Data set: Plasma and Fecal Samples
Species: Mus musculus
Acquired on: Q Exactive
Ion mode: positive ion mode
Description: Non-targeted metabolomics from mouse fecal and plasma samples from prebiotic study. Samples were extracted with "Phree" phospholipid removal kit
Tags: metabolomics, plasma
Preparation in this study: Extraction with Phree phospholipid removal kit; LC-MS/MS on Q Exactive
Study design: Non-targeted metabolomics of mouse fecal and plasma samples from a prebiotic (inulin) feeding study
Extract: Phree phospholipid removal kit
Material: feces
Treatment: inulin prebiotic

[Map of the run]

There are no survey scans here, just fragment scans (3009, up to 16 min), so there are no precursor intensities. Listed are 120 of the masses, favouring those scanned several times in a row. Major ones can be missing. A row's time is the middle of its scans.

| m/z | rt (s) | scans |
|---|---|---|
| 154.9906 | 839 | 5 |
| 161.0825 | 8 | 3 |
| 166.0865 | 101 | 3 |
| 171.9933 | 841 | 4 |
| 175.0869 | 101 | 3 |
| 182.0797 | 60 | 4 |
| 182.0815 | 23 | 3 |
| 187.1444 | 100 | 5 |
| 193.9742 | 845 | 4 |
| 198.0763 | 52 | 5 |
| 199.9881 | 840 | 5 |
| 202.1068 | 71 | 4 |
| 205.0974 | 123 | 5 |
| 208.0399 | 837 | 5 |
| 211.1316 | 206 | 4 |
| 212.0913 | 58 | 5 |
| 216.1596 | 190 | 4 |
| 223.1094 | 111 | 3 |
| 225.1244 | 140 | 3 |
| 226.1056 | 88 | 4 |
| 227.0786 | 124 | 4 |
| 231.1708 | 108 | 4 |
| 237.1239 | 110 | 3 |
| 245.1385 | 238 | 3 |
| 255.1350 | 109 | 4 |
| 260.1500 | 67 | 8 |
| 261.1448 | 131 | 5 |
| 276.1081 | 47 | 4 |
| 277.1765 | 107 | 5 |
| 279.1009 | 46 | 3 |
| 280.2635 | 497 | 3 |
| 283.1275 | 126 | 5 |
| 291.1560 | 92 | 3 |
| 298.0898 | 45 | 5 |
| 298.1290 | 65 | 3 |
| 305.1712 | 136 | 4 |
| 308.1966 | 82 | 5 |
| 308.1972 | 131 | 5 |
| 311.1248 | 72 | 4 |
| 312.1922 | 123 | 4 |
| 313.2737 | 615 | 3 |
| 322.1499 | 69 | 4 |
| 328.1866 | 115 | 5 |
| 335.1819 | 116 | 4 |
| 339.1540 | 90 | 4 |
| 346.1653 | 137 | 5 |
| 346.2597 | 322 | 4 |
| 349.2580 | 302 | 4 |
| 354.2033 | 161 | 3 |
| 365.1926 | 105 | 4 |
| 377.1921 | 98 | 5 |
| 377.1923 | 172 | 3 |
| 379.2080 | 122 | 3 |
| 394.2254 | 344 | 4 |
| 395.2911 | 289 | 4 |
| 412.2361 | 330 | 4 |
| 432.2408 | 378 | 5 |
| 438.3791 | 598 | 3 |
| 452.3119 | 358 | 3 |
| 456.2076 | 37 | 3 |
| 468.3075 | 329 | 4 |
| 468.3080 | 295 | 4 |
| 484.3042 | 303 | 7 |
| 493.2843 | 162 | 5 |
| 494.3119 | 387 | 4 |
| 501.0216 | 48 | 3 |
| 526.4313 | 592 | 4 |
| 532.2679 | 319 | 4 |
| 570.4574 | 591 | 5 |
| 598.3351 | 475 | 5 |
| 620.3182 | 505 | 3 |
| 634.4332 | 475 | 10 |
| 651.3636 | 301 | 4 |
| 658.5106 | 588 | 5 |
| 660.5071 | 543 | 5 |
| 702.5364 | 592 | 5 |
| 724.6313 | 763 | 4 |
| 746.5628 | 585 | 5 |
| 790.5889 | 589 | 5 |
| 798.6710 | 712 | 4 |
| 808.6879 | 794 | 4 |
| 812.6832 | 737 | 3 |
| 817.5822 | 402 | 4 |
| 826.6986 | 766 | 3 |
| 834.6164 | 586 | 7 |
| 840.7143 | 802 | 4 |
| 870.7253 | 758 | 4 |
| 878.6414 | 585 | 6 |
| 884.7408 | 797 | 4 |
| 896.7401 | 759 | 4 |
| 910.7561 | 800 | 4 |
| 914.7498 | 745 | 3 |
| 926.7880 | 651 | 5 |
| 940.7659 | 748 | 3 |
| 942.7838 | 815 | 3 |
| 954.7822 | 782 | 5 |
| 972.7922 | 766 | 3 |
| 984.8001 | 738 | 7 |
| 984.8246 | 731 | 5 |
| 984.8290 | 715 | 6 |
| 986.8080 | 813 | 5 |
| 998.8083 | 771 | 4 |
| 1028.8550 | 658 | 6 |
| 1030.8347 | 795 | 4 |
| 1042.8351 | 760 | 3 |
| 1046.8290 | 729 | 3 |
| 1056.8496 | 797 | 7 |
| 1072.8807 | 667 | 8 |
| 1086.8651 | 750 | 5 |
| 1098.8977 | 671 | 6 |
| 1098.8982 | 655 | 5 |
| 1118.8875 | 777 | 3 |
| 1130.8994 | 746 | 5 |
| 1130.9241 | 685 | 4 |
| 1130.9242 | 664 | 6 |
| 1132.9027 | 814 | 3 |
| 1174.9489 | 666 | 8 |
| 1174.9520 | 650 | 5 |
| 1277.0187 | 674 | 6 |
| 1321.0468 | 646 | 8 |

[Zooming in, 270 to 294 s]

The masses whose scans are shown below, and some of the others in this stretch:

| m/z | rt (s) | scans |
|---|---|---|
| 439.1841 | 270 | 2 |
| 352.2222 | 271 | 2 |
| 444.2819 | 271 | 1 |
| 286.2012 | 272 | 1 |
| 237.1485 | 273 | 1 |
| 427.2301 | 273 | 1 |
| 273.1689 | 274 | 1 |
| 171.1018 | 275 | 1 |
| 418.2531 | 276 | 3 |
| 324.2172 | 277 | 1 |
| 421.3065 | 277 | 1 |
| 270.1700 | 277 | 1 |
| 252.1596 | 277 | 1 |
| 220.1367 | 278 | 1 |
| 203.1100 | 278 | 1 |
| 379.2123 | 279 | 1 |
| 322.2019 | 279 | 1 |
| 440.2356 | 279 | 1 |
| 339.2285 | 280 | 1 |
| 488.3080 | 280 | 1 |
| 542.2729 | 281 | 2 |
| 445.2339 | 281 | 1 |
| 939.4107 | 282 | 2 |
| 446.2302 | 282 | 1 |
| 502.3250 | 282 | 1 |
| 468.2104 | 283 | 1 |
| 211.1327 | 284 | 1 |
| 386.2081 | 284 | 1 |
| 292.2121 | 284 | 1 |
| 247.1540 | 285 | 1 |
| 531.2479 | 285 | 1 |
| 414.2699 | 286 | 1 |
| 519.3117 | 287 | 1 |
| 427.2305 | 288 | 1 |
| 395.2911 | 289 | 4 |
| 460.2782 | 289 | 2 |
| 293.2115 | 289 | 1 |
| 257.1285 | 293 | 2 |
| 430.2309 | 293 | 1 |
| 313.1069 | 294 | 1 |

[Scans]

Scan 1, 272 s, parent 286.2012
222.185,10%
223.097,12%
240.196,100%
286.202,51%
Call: Ion formula C15H28NO4+; adduct and structure open. Confidence 1.00. Class: Carboxylic acids and derivatives.
Annotated peaks: 286.202 C15H28NO4+ (precursor); 240.196 C14H26NO2+; 222.185 C14H24NO+

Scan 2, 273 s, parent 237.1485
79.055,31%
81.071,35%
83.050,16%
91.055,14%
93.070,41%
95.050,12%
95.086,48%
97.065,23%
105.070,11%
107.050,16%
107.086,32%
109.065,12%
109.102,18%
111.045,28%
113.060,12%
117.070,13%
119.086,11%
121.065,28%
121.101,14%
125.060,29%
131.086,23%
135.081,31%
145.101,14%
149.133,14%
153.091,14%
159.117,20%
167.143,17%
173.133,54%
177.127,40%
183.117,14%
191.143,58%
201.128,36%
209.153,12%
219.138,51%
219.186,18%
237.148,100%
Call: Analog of Rupestonic acid (C=C(C(=O)O)C1CCC(C)C2CC(=O)C(C)=C2C1); mass difference -12.0000, -C. So [M+H]+ of C14H20O3. The scaffold is a hypothesis.
Annotated peaks: 237.148 C14H21O3+ (precursor); 219.138 C14H19O2+; 201.128 C14H17O+; 191.143 C13H19O+; 183.117 C14H15+; 177.127 C12H17O+; 173.133 C13H17+; 159.117 C12H15+; 153.091 C9H13O2+; 149.133 C11H17+; 145.101 C11H13+; 135.081 C9H11O+; 131.086 C10H11+; 121.101 C9H13+; 121.065 C8H9O+; 119.086 C9H11+; 117.070 C9H9+; 111.045 C6H7O2+; 109.065 C7H9O+; 107.086 C8H11+; 105.070 C8H9+; 97.065 C6H9O+; 95.086 C7H11+; 95.050 C6H7O+; 93.070 C7H9+; 91.055 C7H7+; 83.050 C5H7O+; 81.071 C6H9+; 79.055 C6H7+

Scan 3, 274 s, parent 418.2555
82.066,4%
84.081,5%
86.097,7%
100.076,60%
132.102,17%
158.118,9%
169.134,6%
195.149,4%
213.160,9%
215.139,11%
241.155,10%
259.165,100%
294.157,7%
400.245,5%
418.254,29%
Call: Ion formula probably C19H36N3O7+. Confidence 0.58.
Annotated peaks: 418.254 C19H36N3O7+ (precursor); 400.245 C19H34N3O6+; 259.165 C12H23N2O4+; 241.155 C12H21N2O3+; 215.139 C10H19N2O3+; 213.160 C11H21N2O2+; 195.149 C11H19N2O+; 169.134 C9H17N2O+; 158.118 C8H16NO2+; 132.102 C6H14NO2+; 100.076 C5H10NO+; 86.097 C5H12N+; 84.081 C5H10N+; 82.066 C5H8N+

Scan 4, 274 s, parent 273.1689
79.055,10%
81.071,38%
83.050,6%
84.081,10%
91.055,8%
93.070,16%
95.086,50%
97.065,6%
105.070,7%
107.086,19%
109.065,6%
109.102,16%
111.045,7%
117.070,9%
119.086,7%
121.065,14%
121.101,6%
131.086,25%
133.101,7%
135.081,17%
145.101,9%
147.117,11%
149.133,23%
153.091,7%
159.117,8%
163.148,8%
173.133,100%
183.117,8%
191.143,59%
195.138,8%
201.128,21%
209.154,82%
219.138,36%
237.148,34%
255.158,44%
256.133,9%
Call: Ion C14H25O5+, likely [M+H]+ of C14H24O5; structure open. Confidence 0.99.
Annotated peaks: 237.148 C14H21O3+; 219.138 C14H19O2+; 209.154 C13H21O2+; 201.128 C14H17O+; 195.138 C12H19O2+; 191.143 C13H19O+; 183.117 C14H15+; 173.133 C13H17+; 163.148 C12H19+; 159.117 C12H15+; 153.091 C9H13O2+; 149.133 C11H17+; 147.117 C11H15+; 145.101 C11H13+; 135.081 C9H11O+; 133.101 C10H13+; 131.086 C10H11+; 121.101 C9H13+; 121.065 C8H9O+; 119.086 C9H11+; 117.070 C9H9+; 111.045 C6H7O2+; 109.102 C8H13+; 109.065 C7H9O+; 107.086 C8H11+; 105.070 C8H9+; 97.065 C6H9O+; 95.086 C7H11+; 93.070 C7H9+; 91.055 C7H7+; 83.050 C5H7O+; 81.071 C6H9+; 79.055 C6H7+

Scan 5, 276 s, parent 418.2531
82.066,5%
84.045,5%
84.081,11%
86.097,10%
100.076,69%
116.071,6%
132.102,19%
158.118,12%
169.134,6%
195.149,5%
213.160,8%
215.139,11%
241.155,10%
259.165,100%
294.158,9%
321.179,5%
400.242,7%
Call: Ion formula probably C22H33N4O4+. What was isolated is the M+1 isotope of that ion. Confidence 0.54.

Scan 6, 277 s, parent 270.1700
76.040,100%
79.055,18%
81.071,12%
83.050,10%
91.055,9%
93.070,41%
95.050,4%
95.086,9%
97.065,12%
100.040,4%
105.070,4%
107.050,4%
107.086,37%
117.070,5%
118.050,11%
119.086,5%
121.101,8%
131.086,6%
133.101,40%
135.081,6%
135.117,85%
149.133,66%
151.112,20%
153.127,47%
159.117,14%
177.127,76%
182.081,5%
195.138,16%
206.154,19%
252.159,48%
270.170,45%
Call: Ion C14H24NO4+, likely [M+H]+ of C14H23NO4; structure open. Confidence 0.71. Class: Carboxylic acids and derivatives.
Annotated peaks: 270.170 C14H24NO4+ (precursor); 252.159 C14H22NO3+; 206.154 C13H20NO+; 195.138 C12H19O2+; 182.081 C9H12NO3+; 177.127 C12H17O+; 159.117 C12H15+; 153.127 C10H17O+; 151.112 C10H15O+; 149.133 C11H17+; 135.117 C10H15+; 135.081 C9H11O+; 133.101 C10H13+; 131.086 C10H11+; 121.101 C9H13+; 119.086 C9H11+; 118.050 C4H8NO3+; 117.070 C9H9+; 107.086 C8H11+; 107.050 C7H7O+; 105.070 C8H9+; 100.040 C4H6NO2+; 97.065 C6H9O+; 95.086 C7H11+; 95.050 C6H7O+; 93.070 C7H9+; 91.055 C7H7+; 83.050 C5H7O+; 81.071 C6H9+; 79.055 C6H7+; 76.040 C2H6NO2+
Chance of each structure for C14H23NO4 [M+H]+: CCCCCC1C(=O)CCC1CC(=O)NCC(=O)O (in silico): 12%; other: 88%

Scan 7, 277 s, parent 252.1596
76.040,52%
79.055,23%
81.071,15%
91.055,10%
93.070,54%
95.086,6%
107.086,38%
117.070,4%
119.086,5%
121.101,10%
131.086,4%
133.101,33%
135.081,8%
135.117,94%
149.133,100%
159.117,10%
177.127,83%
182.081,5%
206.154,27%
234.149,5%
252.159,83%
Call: Comes out with scan 6, and the two masses fit one molecule, C14H23NO4, as [M+H]+ there and [M+H-H2O]+ here. That would make the ion C14H22NO3+.
Annotated peaks: 252.159 C14H22NO3+ (precursor); 206.154 C13H20NO+; 177.127 C12H17O+; 159.117 C12H15+; 149.133 C11H17+; 135.117 C10H15+; 135.081 C9H11O+; 133.101 C10H13+; 121.101 C9H13+; 107.086 C8H11+; 95.086 C7H11+; 93.070 C7H9+; 81.071 C6H9+; 79.055 C6H7+; 76.040 C2H6NO2+

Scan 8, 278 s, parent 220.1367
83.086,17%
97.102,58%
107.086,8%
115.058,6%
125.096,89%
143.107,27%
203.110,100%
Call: Ion formula C10H22NO2S+; adduct and structure open. Confidence 0.96. Class: Lactones.
Annotated peaks: 203.110 C10H19O2S+; 143.107 C8H15O2+; 125.096 C8H13O+; 115.058 C6H11S+; 107.086 C8H11+; 97.102 C7H13+; 83.086 C6H11+

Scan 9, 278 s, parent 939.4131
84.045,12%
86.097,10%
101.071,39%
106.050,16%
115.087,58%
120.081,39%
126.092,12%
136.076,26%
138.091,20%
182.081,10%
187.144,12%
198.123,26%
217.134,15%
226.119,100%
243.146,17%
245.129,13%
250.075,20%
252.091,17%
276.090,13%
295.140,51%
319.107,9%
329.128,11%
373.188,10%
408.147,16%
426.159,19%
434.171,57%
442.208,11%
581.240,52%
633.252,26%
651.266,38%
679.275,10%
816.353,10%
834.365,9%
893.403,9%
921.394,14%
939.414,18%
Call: Low-mass fragments fit 126.092 C7H12NO+, 120.081 C8H10N+, 115.087 C5H11N2O+, 106.050 C3H8NO3+, 101.071 C4H9N2O+, 86.097 C5H12N+, 84.045 C4H6NO+.

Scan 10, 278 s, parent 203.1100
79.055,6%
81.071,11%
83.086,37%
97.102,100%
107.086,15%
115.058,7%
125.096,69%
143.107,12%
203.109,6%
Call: Ion formula probably C10H19O2S+. Confidence 0.84.
Annotated peaks: 203.109 C10H19O2S+ (precursor); 143.107 C8H15O2+; 125.096 C8H13O+; 115.058 C6H11S+; 107.086 C8H11+; 97.102 C7H13+; 83.086 C6H11+; 81.071 C6H9+; 79.055 C6H7+

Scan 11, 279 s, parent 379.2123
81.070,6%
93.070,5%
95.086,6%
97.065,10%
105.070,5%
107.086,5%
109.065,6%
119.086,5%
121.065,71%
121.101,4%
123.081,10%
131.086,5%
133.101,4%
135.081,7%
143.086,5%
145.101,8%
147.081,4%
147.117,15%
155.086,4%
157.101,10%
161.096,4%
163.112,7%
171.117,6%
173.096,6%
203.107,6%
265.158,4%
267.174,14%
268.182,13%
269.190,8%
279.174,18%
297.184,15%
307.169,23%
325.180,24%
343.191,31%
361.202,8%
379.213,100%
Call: Ion C21H31O6+, likely [M+H]+ of C21H30O6; structure open. Confidence 0.99. Class: Steroids and steroid derivatives.
Annotated peaks: 379.213 C21H31O6+ (precursor); 361.202 C21H29O5+; 343.191 C21H27O4+; 325.180 C21H25O3+; 307.169 C21H23O2+; 297.184 C20H25O2+; 279.174 C20H23O+; 269.190 C19H25O+; 268.182 C19H24O+•; 267.174 C19H23O+; 265.158 C19H21O+; 203.107 C13H15O2+; 173.096 C12H13O+; 171.117 C13H15+; 163.112 C11H15O+; 161.096 C11H13O+; 157.101 C12H13+; 155.086 C12H11+; 147.117 C11H15+; 147.081 C10H11O+; 145.101 C11H13+; 143.086 C11H11+; 135.081 C9H11O+; 133.101 C10H13+; 131.086 C10H11+; 123.081 C8H11O+; 121.101 C9H13+; 121.065 C8H9O+; 119.086 C9H11+; 109.065 C7H9O+; 107.086 C8H11+; 105.070 C8H9+; 97.065 C6H9O+; 95.086 C7H11+; 93.070 C7H9+; 81.070 C6H9+
Chance of each structure for C21H30O6 [M+H]+: CC12CCC(=O)C=C1CCC1C2C(O)CC2(C)C1CCC2(O)C(=O)C(O)O: 15%; 18-hydroxycortisol, CC12CCC(=O)C=C1CCC1C2C(O)CC2(CO)C1CCC2(O)C(=O)CO: 8%; CC12CCC(=O)C=C1CC(O)C1C2C(O)CC2(C)C1CCC2(O)C(=O)CO: 5%; CC12CCC(=O)C=C1CCC1C2C(O)CC23COC(O)(CO)C2(O)CCC13: 5%; CC12CCC(=O)C=C1CCC1C2C(O)CC2(C)C(O)(C(=O)CO)CCC12O: 4%; other: 63%

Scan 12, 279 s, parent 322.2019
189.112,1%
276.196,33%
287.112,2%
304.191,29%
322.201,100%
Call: Ion formula C18H28NO4+; adduct and structure open. Confidence 1.00.
Annotated peaks: 322.201 C18H28NO4+ (precursor); 304.191 C18H26NO3+; 276.196 C17H26NO2+; 189.112 C9H17O4+

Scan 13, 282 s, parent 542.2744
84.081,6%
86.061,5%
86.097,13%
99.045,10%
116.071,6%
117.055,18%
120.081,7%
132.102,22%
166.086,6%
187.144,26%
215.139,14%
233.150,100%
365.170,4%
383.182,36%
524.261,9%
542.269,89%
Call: Ion C25H40N3O10+, likely [M+H]+ of C25H39N3O10; structure open. Confidence 0.90.
Annotated peaks: 542.269 C25H40N3O10+ (precursor); 524.261 C25H38N3O9+; 383.182 C18H27N2O7+; 365.170 C18H25N2O6+; 233.150 C10H21N2O4+; 215.139 C10H19N2O3+; 187.144 C9H19N2O2+; 166.086 C9H12NO2+; 132.102 C6H14NO2+; 120.081 C8H10N+; 117.055 C5H9O3+; 116.071 C5H10NO2+; 99.045 C5H7O2+; 86.097 C5H12N+; 86.061 C4H8NO+; 84.081 C5H10N+

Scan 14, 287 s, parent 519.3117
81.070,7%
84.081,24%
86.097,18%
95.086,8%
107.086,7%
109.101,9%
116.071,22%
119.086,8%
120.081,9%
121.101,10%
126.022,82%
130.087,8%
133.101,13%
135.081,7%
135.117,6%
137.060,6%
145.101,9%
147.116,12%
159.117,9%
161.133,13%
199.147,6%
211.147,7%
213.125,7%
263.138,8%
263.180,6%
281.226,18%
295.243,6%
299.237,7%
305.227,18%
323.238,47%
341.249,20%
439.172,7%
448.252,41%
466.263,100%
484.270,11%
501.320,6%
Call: Ion C25H47N2O7S+, likely [M+NH4]+ of C25H43NO7S; structure open. Confidence 0.93. Class: Steroids and steroid derivatives.
Annotated peaks: 466.263 C25H40NO5S+; 448.252 C25H38NO4S+; 341.249 C23H33O2+; 295.243 C22H31+; 281.226 C21H29+; 213.125 C10H17N2O3+; 161.133 C12H17+; 159.117 C12H15+; 147.116 C11H15+; 145.101 C11H13+; 137.060 C8H9O2+; 135.117 C10H15+; 135.081 C9H11O+; 133.101 C10H13+; 130.087 C6H12NO2+; 126.022 C2H8NO3S+; 121.101 C9H13+; 120.081 C8H10N+; 119.086 C9H11+; 116.071 C5H10NO2+; 109.101 C8H13+; 107.086 C8H11+; 95.086 C7H11+; 86.097 C5H12N+; 84.081 C5H10N+; 81.070 C6H9+
Chance of each structure for C25H43NO7S [M+NH4]+: CC(CC(=O)NCCS(=O)(=O)O)C1CCC2C3C(O)CC4CC(O)CCC4(C)C3CC(O)C12C: 16%; CC(CC(=O)NCCS(=O)(=O)O)C1CCC2C3C(O)C(O)C4CC(O)CCC4(C)C3CCC12C (in silico): 12%; CC12CCC(O)CC1CC(O)C1C2CC(O)C2(C)C(CCCC(=O)NCCS(=O)(=O)O)CCC12: 4%; other: 68%

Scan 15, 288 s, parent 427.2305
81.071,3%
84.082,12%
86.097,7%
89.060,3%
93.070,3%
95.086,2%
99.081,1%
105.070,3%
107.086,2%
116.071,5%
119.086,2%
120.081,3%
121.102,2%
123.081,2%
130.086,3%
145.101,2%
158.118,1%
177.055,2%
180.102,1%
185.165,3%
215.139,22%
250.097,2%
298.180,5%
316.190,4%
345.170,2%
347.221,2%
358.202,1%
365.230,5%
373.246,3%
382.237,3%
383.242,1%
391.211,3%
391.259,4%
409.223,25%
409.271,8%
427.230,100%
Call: Precursor loses 2 H2O to 391.211. Low-mass fragments fit 158.118 C8H16NO2+, 145.101 C11H13+, 130.086 C6H12NO2+, 123.081 C8H11O+, 121.102 C9H13+, 120.081 C8H10N+, 119.086 C9H11+, 116.071 C5H10NO2+, 107.086 C8H11+, 105.070 C8H9+, 99.081 C6H11O+, 95.086 C7H11+, 93.070 C7H9+, 89.060 C4H9O2+, 86.097 C5H12N+, 84.082 C5H10N+, 81.071 C6H9+.

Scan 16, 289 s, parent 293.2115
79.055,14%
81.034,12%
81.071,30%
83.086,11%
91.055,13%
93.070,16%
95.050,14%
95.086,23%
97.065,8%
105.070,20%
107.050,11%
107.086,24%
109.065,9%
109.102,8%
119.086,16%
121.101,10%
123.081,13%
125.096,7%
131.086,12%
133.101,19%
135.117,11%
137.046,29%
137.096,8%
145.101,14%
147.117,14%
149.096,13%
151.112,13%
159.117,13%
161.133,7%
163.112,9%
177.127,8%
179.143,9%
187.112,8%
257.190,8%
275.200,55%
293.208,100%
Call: Precursor loses H2O to 275.200, 2 H2O to 257.190. Low-mass fragments fit 161.133 C12H17+, 159.117 C12H15+, 147.117 C11H15+, 145.101 C11H13+, 135.117 C10H15+, 133.101 C10H13+, 131.086 C10H11+, 125.096 C8H13O+, 123.081 C8H11O+, 121.101 C9H13+, 119.086 C9H11+, 109.102 C8H13+, 109.065 C7H9O+, 107.086 C8H11+, 107.050 C7H7O+, 105.070 C8H9+, 97.065 C6H9O+, 95.086 C7H11+, 95.050 C6H7O+, 93.070 C7H9+, 91.055 C7H7+, 83.086 C6H11+, 81.071 C6H9+, 81.034 C5H5O+, 79.055 C6H7+.

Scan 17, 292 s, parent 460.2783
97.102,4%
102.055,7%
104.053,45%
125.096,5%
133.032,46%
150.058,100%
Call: Ion formula probably C23H39N3NaO5+. This ion alone may not settle the call. Some main peaks are unassigned, so the spectrum may be mixed.

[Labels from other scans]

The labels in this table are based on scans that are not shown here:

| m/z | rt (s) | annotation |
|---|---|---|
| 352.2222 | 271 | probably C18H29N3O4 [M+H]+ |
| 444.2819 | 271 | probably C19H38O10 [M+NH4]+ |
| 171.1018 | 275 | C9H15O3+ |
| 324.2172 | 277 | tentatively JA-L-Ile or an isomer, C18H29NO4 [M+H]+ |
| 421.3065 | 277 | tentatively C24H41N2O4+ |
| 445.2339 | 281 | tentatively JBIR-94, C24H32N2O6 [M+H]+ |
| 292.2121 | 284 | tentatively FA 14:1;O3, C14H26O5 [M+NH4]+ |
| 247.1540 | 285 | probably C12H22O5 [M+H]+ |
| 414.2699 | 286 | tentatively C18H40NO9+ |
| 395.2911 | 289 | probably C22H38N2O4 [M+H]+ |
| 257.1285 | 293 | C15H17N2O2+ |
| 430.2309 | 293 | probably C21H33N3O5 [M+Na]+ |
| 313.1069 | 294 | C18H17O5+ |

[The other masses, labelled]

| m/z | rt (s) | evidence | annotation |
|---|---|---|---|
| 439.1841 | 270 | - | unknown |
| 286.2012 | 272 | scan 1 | C15H28NO4+ |
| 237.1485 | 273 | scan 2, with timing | probably [M+H-2H2O]+ of the molecule that gives 273.1689 (C14H24O5) |
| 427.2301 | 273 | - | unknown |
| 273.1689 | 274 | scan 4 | probably C14H24O5 [M+H]+ |
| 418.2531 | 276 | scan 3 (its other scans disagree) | tentatively C19H36N3O7+ |
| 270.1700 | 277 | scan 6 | probably C14H23NO4 [M+H]+ |
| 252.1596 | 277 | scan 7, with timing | probably [M+H-H2O]+ of the molecule that gives 270.1700 (C14H23NO4) |
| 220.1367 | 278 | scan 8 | C10H22NO2S+ |
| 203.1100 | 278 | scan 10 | tentatively C10H19O2S+ |
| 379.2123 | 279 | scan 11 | probably C21H30O6 [M+H]+ |
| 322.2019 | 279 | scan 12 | C18H28NO4+ |
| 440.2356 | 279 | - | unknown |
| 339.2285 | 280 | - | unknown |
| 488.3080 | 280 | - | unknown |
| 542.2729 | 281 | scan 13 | probably C25H39N3O10 [M+H]+ |
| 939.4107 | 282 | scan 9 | unknown |
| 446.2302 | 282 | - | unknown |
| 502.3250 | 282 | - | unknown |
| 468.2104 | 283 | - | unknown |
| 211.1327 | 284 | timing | probably [M+H-2H2O]+ of the molecule that gives 247.1540 (C12H22O5) |
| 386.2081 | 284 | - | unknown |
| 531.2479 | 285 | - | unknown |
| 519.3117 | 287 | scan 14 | probably C25H43NO7S [M+NH4]+ |
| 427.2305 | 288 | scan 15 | unknown |
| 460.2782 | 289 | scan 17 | tentatively C23H39N3NaO5+ (the spectrum may be mixed) |
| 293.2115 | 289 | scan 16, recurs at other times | unknown (perhaps background, or a peak's tail) |

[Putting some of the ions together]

- At 274 s, 2 masses probably come from one molecule, C14H24O5: 273.1689 [M+H]+ and 237.1485 [M+H-2H2O]+.
- At 277 s, 2 masses probably come from one molecule, C14H23NO4: 270.1700 [M+H]+ and 252.1596 [M+H-H2O]+.
- At 285 s, 2 masses probably come from one molecule, C12H22O5: 247.1540 [M+H]+ and 211.1327 [M+H-2H2O]+.